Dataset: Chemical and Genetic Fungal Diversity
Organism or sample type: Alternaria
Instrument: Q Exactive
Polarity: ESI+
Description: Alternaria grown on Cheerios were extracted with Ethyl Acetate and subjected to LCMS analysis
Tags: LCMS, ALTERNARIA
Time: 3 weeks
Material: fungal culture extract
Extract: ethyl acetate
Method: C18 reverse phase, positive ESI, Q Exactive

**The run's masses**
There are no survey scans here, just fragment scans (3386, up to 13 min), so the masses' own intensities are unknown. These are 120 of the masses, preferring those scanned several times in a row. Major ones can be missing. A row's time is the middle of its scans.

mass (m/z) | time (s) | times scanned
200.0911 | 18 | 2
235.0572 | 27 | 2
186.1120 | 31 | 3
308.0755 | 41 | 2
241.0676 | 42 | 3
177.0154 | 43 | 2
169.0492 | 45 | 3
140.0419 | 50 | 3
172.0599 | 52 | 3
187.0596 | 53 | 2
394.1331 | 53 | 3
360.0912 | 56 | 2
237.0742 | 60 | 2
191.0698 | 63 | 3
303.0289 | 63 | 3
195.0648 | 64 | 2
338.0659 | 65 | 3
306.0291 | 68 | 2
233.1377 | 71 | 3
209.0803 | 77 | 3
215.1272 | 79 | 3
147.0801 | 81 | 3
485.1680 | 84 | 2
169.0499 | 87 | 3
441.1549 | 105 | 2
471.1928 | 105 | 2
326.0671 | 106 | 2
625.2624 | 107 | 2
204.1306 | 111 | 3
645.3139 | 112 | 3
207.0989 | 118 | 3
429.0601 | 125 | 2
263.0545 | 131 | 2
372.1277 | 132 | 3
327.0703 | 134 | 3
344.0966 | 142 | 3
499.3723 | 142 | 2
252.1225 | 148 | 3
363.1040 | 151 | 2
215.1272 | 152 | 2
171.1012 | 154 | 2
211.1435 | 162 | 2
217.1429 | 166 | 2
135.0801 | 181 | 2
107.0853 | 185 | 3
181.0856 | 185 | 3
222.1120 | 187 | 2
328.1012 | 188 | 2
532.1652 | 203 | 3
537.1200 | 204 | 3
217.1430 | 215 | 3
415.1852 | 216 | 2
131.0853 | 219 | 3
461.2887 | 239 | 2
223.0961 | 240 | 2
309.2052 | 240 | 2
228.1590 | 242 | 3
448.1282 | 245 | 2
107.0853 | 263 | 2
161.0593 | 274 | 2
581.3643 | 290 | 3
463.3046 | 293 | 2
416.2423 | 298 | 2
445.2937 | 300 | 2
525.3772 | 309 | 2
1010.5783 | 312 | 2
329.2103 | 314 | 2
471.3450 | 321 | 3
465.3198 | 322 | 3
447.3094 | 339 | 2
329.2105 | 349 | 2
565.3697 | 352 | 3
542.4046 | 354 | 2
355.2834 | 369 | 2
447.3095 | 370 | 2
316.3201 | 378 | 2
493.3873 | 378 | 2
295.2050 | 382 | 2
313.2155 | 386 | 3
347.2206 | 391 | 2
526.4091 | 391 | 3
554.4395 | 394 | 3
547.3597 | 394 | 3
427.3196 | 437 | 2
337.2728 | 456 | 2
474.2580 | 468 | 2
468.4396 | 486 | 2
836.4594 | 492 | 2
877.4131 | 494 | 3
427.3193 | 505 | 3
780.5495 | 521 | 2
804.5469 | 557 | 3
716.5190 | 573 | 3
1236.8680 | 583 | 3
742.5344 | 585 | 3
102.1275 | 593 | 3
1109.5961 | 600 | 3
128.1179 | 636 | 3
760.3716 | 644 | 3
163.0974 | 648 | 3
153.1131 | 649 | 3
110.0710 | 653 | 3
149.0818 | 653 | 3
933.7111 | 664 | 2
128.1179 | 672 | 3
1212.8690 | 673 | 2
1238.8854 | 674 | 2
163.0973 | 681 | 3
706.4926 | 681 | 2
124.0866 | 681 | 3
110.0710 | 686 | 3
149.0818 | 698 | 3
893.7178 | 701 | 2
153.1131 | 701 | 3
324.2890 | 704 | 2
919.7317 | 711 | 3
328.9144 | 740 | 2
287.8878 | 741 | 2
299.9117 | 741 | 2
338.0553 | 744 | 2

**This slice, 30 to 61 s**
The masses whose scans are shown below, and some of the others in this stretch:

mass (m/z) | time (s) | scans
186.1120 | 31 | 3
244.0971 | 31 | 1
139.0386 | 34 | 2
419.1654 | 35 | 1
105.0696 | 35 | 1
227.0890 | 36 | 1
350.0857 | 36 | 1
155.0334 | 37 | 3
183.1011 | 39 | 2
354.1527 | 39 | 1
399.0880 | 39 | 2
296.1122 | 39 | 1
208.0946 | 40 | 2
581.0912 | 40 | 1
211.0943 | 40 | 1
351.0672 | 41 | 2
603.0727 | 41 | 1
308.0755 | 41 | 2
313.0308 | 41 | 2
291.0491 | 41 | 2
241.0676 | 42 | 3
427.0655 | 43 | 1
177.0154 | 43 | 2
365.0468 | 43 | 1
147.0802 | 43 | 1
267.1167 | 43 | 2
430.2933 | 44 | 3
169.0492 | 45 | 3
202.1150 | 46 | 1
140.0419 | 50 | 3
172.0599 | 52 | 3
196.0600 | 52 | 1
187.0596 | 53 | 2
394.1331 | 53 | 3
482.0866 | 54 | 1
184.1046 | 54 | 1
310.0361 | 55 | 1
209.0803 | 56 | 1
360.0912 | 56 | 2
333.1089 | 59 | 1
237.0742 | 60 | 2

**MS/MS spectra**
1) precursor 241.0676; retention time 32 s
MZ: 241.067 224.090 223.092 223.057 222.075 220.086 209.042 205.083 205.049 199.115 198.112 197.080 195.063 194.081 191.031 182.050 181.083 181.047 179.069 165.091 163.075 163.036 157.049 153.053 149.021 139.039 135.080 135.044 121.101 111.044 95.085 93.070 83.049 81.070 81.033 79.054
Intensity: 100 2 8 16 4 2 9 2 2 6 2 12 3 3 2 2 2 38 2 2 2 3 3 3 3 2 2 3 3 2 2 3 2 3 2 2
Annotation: Composition C9H14NaO6+; not identified further.
Chance of each structure for C9H14O6 [M+Na]+: triacetin, CC(=O)OCC(COC(C)=O)OC(C)=O, p=0.10; other, p=0.90
Peak assignments: m/z 241.067 C9H14NaO6+ (precursor); m/z 223.057 C9H12NaO5+ loss of H2O; m/z 209.042 C8H10NaO5+ loss of CH4O; m/z 181.047 C7H10NaO4+ loss of C2H4O2; m/z 163.036 C7H8NaO3+ loss of C2H6O3; m/z 157.049 C7H9O4+ loss of C2H5NaO2; m/z 153.053 C8H9O3+; m/z 149.021 C6H6NaO3+ loss of C3H8O3; m/z 139.039 C7H7O3+; m/z 135.044 C8H7O2+; m/z 111.044 C6H7O2+ loss of C3H7NaO4; m/z 95.085 C7H11+ loss of C2H3NaO6; m/z 93.070 C7H9+ loss of C2H5NaO6; m/z 83.049 C5H7O+ loss of C4H7NaO5; m/z 81.070 C6H9+ loss of C3H5NaO6; m/z 81.033 C5H5O+ loss of C4H9NaO5; m/z 79.054 C6H7+ loss of C3H7NaO6

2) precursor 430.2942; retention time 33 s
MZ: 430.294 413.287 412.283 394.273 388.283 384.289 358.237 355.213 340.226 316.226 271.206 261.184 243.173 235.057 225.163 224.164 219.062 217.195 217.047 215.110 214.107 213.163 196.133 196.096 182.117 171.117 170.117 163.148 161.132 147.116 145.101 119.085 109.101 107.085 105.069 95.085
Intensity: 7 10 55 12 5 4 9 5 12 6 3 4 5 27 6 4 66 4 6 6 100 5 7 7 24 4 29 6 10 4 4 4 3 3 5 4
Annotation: Likely CCC(C)c1c(O)c(C(=O)C2C3C(C)CC(C)CC3C=CC2C2(C)OC2C)c(O)n1C (C26H39NO4, [M+H]+).
Chance of each structure for C26H39NO4 [M+H]+: CCC(C)c1c(O)c(C(=O)C2C3C(C)CC(C)CC3C=CC2C2(C)OC2C)c(O)n1C, p=0.72; C=C(C(C)O)C1C=CC2CC(C)CC(C)C2C1C(O)=C1C(=O)C(C(C)CC)N(C)C1=O, p=0.08; CC1=CC2CC(C)CC(C)C2C(C(=O)C2=C(O)C(C(C)C)N(C)C2=O)C1C1(C)OC1C, p=0.03; other, p=0.17
Peak assignments: m/z 430.294 C26H40NO4+ (precursor); m/z 412.283 C26H38NO3+ loss of H2O; m/z 394.273 C26H36NO2+ loss of 2 H2O; m/z 388.283 C24H38NO3+ loss of C2H2O; m/z 358.237 C22H32NO3+ (*C1C=CC2CC(C)CC(C)C2C1C(=O)c1c(O)c(C(C)CC)n(C)c1O); m/z 340.226 C22H30NO2+ loss of C4H10O2; m/z 316.226 C20H30NO2+ loss of C6H10O2; m/z 261.184 C17H25O2+ (*C(=O)C1C2C(C)CC(C)CC2C=CC1C1(C)OC1C); m/z 243.173 C17H23O+ loss of C9H17NO3; m/z 225.163 C17H21+; m/z 224.164 C13H22NO2+; m/z 214.107 C10H16NO4+; m/z 213.163 C16H21+; m/z 196.133 C11H18NO2+; m/z 196.096 C10H14NO3+ (*C(=O)c1c(O)c(C(C)CC)n(C)c1O); m/z 182.117 C10H16NO2+; m/z 170.117 C9H16NO2+ (*c1c(O)c(C(C)CC)n(C)c1O); m/z 163.148 C12H19+; m/z 161.132 C12H17+; m/z 119.085 C9H11+; m/z 105.069 C8H9+

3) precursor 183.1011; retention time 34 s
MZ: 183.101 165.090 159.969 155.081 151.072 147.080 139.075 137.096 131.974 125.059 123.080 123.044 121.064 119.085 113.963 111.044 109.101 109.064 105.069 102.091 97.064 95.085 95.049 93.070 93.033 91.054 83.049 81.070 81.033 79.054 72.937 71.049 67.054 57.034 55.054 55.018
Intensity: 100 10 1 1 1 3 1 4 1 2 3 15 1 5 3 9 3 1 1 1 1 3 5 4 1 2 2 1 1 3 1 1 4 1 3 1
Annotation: Composition C10H15O3+; not identified further.
Peak assignments: m/z 183.101 C10H15O3+ (precursor); m/z 165.090 C10H13O2+ loss of H2O; m/z 147.080 C10H11O+ loss of 2 H2O; m/z 139.075 C8H11O2+ loss of C2H4O; m/z 137.096 C9H13O+ loss of CH2O2; m/z 125.059 C7H9O2+ loss of C3H6O; m/z 123.080 C8H11O+ loss of C2H4O2; m/z 123.044 C7H7O2+ loss of C3H8O; m/z 121.064 C8H9O+ loss of C2H6O2; m/z 119.085 C9H11+ loss of CH2O2 + H2O; m/z 111.044 C6H7O2+ loss of C4H8O; m/z 109.101 C8H13+ loss of C2H2O3; m/z 109.064 C7H9O+ loss of C3H6O2; m/z 105.069 C8H9+ loss of C2H6O3; m/z 97.064 C6H9O+ loss of C4H6O2; m/z 95.085 C7H11+ loss of C3H4O3; m/z 95.049 C6H7O+ loss of C4H8O2; m/z 93.070 C7H9+ loss of C3H6O3; m/z 93.033 C6H5O+ loss of C4H10O2; m/z 91.054 C7H7+ loss of C3H8O3; m/z 83.049 C5H7O+ loss of C5H8O2; m/z 81.070 C6H9+ loss of C4H6O3; m/z 81.033 C5H5O+ loss of C5H10O2; m/z 79.054 C6H7+ loss of C4H8O3; m/z 71.049 C4H7O+ loss of C6H8O2; m/z 67.054 C5H7+ loss of C5H8O3; m/z 57.034 C3H5O+ loss of C7H10O2; m/z 55.054 C4H7+ loss of C6H8O3; m/z 55.018 C3H3O+ loss of C7H12O2

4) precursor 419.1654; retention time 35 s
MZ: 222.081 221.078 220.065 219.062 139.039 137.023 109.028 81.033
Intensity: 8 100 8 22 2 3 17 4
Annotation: Best ion formula, uncertain: C20H28NaO8+.
Peak assignments: m/z 221.078 C10H14NaO4+ loss of C10H14O4; m/z 219.062 C10H12NaO4+; m/z 109.028 C6H5O2+

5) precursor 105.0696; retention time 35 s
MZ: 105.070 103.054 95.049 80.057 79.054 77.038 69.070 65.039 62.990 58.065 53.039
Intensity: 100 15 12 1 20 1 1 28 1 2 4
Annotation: Composition C8H9+; not identified further.
Peak assignments: m/z 105.070 C8H9+ (precursor); m/z 79.054 C6H7+ loss of C2H2; m/z 65.039 C5H5+ loss of C3H4; m/z 53.039 C4H5+ loss of C4H4

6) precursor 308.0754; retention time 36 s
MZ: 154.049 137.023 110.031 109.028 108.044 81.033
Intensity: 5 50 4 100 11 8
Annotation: Composition C14H14NO7+; not identified further.
Peak assignments: m/z 154.049 C7H8NO3+ loss of C7H6O4; m/z 137.023 C7H5O3+ loss of C7H9NO4; m/z 109.028 C6H5O2+ loss of C8H9NO5; m/z 108.044 C6H6NO+; m/z 81.033 C5H5O+

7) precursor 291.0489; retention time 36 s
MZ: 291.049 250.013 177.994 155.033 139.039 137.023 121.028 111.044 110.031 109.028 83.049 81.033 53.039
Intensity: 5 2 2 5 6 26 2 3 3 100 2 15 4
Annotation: C14H11O7+; most likely C14H10O7 as [M+H]+. No structure assigned.
Peak assignments: m/z 291.049 C14H11O7+ (precursor); m/z 155.033 C7H7O4+ loss of C7H4O3; m/z 139.039 C7H7O3+ loss of C7H4O4; m/z 137.023 C7H5O3+ loss of C7H6O4; m/z 109.028 C6H5O2+ loss of C8H6O5; m/z 81.033 C5H5O+

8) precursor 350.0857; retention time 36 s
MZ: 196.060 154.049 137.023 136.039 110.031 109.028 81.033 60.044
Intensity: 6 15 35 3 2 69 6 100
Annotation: Best ion formula, uncertain: C16H16NO8+.
Peak assignments: m/z 196.060 C9H10NO4+ loss of C7H6O4; m/z 154.049 C7H8NO3+ loss of C9H8O5; m/z 137.023 C7H5O3+; m/z 109.028 C6H5O2+; m/z 81.033 C5H5O+; m/z 60.044 C2H6NO+

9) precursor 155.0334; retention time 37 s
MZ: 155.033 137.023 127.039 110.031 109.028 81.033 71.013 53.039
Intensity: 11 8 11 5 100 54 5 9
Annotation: Composition C7H7O4+; not identified further.
Peak assignments: m/z 155.033 C7H7O4+ (precursor); m/z 137.023 C7H5O3+ loss of H2O; m/z 127.039 C6H7O3+ loss of CO; m/z 109.028 C6H5O2+ loss of CH2O2; m/z 81.033 C5H5O+ loss of C2H2O3; m/z 71.013 C3H3O2+ loss of C4H4O2; m/z 53.039 C4H5+ loss of C3H2O4

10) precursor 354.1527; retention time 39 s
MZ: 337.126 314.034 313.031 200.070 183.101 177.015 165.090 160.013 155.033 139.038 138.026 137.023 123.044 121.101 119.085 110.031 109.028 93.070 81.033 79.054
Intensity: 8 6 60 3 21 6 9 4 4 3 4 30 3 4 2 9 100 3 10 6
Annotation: C17H24NO7+; most likely C17H20O7 as [M+NH4]+. No structure assigned.
Peak assignments: m/z 183.101 C10H15O3+ loss of C7H9NO4; m/z 165.090 C10H13O2+ loss of C7H11NO5; m/z 155.033 C7H7O4+ loss of C10H17NO3; m/z 137.023 C7H5O3+; m/z 109.028 C6H5O2+; m/z 81.033 C5H5O+; m/z 79.054 C6H7+

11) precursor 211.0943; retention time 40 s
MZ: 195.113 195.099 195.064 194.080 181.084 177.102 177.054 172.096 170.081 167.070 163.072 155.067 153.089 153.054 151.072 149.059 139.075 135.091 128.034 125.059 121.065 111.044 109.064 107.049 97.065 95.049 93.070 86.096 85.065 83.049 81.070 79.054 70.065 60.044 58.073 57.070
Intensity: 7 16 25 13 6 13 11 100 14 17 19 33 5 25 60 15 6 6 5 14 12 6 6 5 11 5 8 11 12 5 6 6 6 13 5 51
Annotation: Neutral losses: C2H4O2 to 151.072. Fragments with one fitting formula: 170.081 C8H12NO3+, 153.054 C8H9O3+, 135.091 C8H11N2+, 125.059 C7H9O2+, 121.065 C8H9O+, 111.044 C6H7O2+, 109.064 C7H9O+, 107.049 C7H7O+, 97.065 C6H9O+, 85.065 C5H9O+, 83.049 C5H7O+, 81.070 C6H9+, 79.054 C6H7+, 70.065 C4H8N+, 60.044 C2H6NO+, 57.070 C4H9+.

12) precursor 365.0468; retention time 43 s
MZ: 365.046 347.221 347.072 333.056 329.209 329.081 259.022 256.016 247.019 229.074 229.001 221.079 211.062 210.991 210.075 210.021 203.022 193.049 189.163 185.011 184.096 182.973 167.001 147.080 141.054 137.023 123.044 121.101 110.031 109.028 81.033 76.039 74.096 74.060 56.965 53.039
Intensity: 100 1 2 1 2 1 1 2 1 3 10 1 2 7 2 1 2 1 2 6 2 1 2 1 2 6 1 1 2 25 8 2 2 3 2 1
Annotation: Fragments with one fitting formula: 141.054 C7H9O3+, 109.028 C6H5O2+, 81.033 C5H5O+, 76.039 C2H6NO2+, 74.096 C4H12N+, 74.060 C3H8NO+.

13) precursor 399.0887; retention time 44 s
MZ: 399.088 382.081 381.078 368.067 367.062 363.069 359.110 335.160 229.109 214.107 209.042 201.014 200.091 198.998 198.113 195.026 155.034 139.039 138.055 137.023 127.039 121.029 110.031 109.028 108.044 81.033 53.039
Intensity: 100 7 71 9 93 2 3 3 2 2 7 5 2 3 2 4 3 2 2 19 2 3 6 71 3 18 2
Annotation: C15H20NaO11+; most likely C15H20O11 as [M+Na]+. No structure assigned. This ion alone may not settle the call.
Peak assignments: m/z 399.088 C15H20NaO11+ (precursor); m/z 381.078 C15H18NaO10+ loss of H2O; m/z 367.062 C14H16NaO10+ loss of CH4O; m/z 209.042 C8H10NaO5+ loss of C7H10O6; m/z 195.026 C7H8NaO5+; m/z 137.023 C7H5O3+; m/z 109.028 C6H5O2+; m/z 81.033 C5H5O+

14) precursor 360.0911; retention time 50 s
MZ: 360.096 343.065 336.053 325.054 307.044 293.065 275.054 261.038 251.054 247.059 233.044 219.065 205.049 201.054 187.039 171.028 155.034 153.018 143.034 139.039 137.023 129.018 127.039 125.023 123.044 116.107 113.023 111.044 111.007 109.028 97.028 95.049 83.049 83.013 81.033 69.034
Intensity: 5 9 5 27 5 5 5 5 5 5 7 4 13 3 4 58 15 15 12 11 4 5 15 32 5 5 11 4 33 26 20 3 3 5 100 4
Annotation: Best ion formula, uncertain: C14H18NO10+.
Peak assignments: m/z 343.065 C14H15O10+ loss of NH3; m/z 325.054 C14H13O9+ loss of H2O + NH3; m/z 307.044 C14H11O8+ loss of 2 H2O + NH3; m/z 251.054 C12H11O6+ loss of C2H7NO4; m/z 247.059 C13H11O5+; m/z 233.044 C12H9O5+; m/z 205.049 C11H9O4+ loss of C3H9NO6; m/z 171.028 C7H7O5+ loss of C7H11NO5; m/z 155.034 C7H7O4+; m/z 153.018 C7H5O4+; m/z 143.034 C6H7O4+; m/z 139.039 C7H7O3+; m/z 137.023 C7H5O3+; m/z 129.018 C5H5O4+; m/z 127.039 C6H7O3+; m/z 125.023 C6H5O3+; m/z 123.044 C7H7O2+; m/z 113.023 C5H5O3+; m/z 111.044 C6H7O2+; m/z 111.007 C5H3O3+; m/z 109.028 C6H5O2+; m/z 97.028 C5H5O2+; m/z 83.013 C4H3O2+; m/z 81.033 C5H5O+

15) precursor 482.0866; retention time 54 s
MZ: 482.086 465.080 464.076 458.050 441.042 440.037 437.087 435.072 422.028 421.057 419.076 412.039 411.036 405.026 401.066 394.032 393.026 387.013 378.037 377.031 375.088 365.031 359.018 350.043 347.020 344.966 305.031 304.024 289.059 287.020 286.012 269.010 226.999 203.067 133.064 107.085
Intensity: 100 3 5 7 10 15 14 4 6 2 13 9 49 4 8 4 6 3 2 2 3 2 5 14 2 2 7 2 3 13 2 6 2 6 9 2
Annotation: Formula only (level 4): ion C17H14F2N7O8+; adduct uncertain.
Peak assignments: m/z 482.086 C17H14F2N7O8+ (precursor); m/z 464.076 C17H12F2N7O7+ loss of H2O; m/z 440.037 C14H8F2N7O8+ loss of C3H6; m/z 437.087 C16H13F2N7O6+•; m/z 422.028 C14H6F2N7O7+ loss of C3H8O; m/z 405.026 C16H7F2N4O7+ loss of CH7N3O; m/z 393.026 C15H7F2N4O7+ loss of C2H7N3O; m/z 387.013 C11H5F2N6O8+ loss of C6H9N; m/z 359.018 C10H5F2N6O7+ loss of C7H9NO; m/z 350.043 C12H6F2N7O4+ loss of C5H8O4; m/z 286.012 C7H2F2N7O4+ loss of C10H12O4; m/z 133.064 C9H9O+; m/z 107.085 C8H11+

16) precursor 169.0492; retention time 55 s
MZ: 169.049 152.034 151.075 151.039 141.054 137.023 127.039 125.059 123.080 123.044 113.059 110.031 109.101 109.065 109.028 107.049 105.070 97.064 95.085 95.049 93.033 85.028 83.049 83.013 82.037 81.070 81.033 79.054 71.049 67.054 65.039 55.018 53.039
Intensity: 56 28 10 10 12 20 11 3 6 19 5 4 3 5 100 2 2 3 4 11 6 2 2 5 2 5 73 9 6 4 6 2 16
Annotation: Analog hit: Vanylglycol | COc1cc(C(O)CO)ccc1O | [M+H-H2O]+ | delta +1.9793 | +O -CH2. (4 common, 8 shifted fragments) Ion formula C8H9O4+. Treat the relationship as a lead only.
Peak assignments: m/z 169.049 C8H9O4+ (precursor); m/z 151.039 C8H7O3+ loss of H2O; m/z 137.023 C7H5O3+ loss of CH4O; m/z 127.039 C6H7O3+ loss of C2H2O; m/z 125.059 C7H9O2+ loss of CO2; m/z 123.044 C7H7O2+ loss of CH2O2; m/z 109.028 C6H5O2+ loss of C2H4O2; m/z 107.049 C7H7O+ loss of CH2O3; m/z 95.049 C6H7O+ loss of C2H2O3; m/z 93.033 C6H5O+ loss of C2H4O3; m/z 83.013 C4H3O2+ loss of C4H6O2; m/z 81.033 C5H5O+ loss of C3H4O3; m/z 79.054 C6H7+ loss of C2H2O4; m/z 65.039 C5H5+ loss of C3H4O4; m/z 55.018 C3H3O+ loss of C5H6O3; m/z 53.039 C4H5+ loss of C4H4O4

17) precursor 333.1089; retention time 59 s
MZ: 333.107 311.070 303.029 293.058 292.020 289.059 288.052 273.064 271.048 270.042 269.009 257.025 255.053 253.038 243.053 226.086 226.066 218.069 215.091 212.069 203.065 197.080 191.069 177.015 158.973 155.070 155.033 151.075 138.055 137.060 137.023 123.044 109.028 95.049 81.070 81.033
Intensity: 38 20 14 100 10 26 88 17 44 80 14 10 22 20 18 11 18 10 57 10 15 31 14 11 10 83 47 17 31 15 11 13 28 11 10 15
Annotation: Neutral losses: C2H7N to 288.052. Fragments with one fitting formula: 155.070 C8H11O3+, 155.033 C7H7O4+, 138.055 C7H8NO2+, 137.060 C8H9O2+, 123.044 C7H7O2+, 109.028 C6H5O2+, 95.049 C6H7O+, 81.070 C6H9+, 81.033 C5H5O+.

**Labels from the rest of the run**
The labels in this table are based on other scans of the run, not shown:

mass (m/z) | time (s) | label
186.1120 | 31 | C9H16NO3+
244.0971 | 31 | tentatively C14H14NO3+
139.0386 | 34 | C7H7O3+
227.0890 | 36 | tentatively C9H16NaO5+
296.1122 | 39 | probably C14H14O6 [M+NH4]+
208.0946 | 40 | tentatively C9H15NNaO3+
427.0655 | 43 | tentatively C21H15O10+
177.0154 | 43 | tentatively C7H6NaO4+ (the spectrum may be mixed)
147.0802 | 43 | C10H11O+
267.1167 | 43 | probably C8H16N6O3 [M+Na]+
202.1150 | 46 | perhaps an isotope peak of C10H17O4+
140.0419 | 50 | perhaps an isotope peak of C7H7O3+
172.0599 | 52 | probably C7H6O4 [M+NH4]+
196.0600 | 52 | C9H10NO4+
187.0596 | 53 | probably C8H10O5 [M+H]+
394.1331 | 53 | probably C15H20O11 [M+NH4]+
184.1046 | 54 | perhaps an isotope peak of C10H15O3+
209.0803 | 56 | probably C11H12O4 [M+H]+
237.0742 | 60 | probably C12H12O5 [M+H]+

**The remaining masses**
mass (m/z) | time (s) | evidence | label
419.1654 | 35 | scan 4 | tentatively C20H28NaO8+
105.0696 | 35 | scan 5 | C8H9+
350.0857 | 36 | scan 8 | tentatively C16H16NO8+
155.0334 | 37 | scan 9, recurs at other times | C7H7O4+ (perhaps background, or a peak's tail)
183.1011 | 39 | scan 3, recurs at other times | C10H15O3+ (perhaps background, or a peak's tail)
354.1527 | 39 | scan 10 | probably C17H20O7 [M+NH4]+
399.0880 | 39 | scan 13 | probably C15H20O11 [M+Na]+
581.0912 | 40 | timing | probably [2M+H]+ of the molecule that gives 291.0491 (C14H10O7)
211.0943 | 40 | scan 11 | not assigned
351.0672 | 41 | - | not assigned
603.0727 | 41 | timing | probably [2M+Na]+ of the molecule that gives 291.0491 (C14H10O7)
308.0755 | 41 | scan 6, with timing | probably [M+NH4]+ of the molecule that gives 291.0491 (C14H10O7)
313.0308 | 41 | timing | probably [M+Na]+ of the molecule that gives 291.0491 (C14H10O7)
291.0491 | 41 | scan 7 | probably C14H10O7 [M+H]+
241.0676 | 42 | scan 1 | C9H14NaO6+
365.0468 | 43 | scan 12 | not assigned
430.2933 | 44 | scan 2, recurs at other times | likely CCC(C)c1c(O)c(C(=O)C2C3C(C)CC(C)CC3C=CC2C2(C)OC2C)c(O)n1C, C26H39NO4 [M+H]+ (perhaps background, or a peak's tail)
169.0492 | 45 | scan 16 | C8H9O4+
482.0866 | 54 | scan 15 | C17H14F2N7O8+
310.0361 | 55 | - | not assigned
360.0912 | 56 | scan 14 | tentatively C14H18NO10+
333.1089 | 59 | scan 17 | not assigned

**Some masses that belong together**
- At 41 s, 5 masses probably come from one molecule, C14H10O7: 291.0491 [M+H]+, 313.0308 [M+Na]+, 308.0755 [M+NH4]+, 581.0912 [2M+H]+ and 603.0727 [2M+Na]+.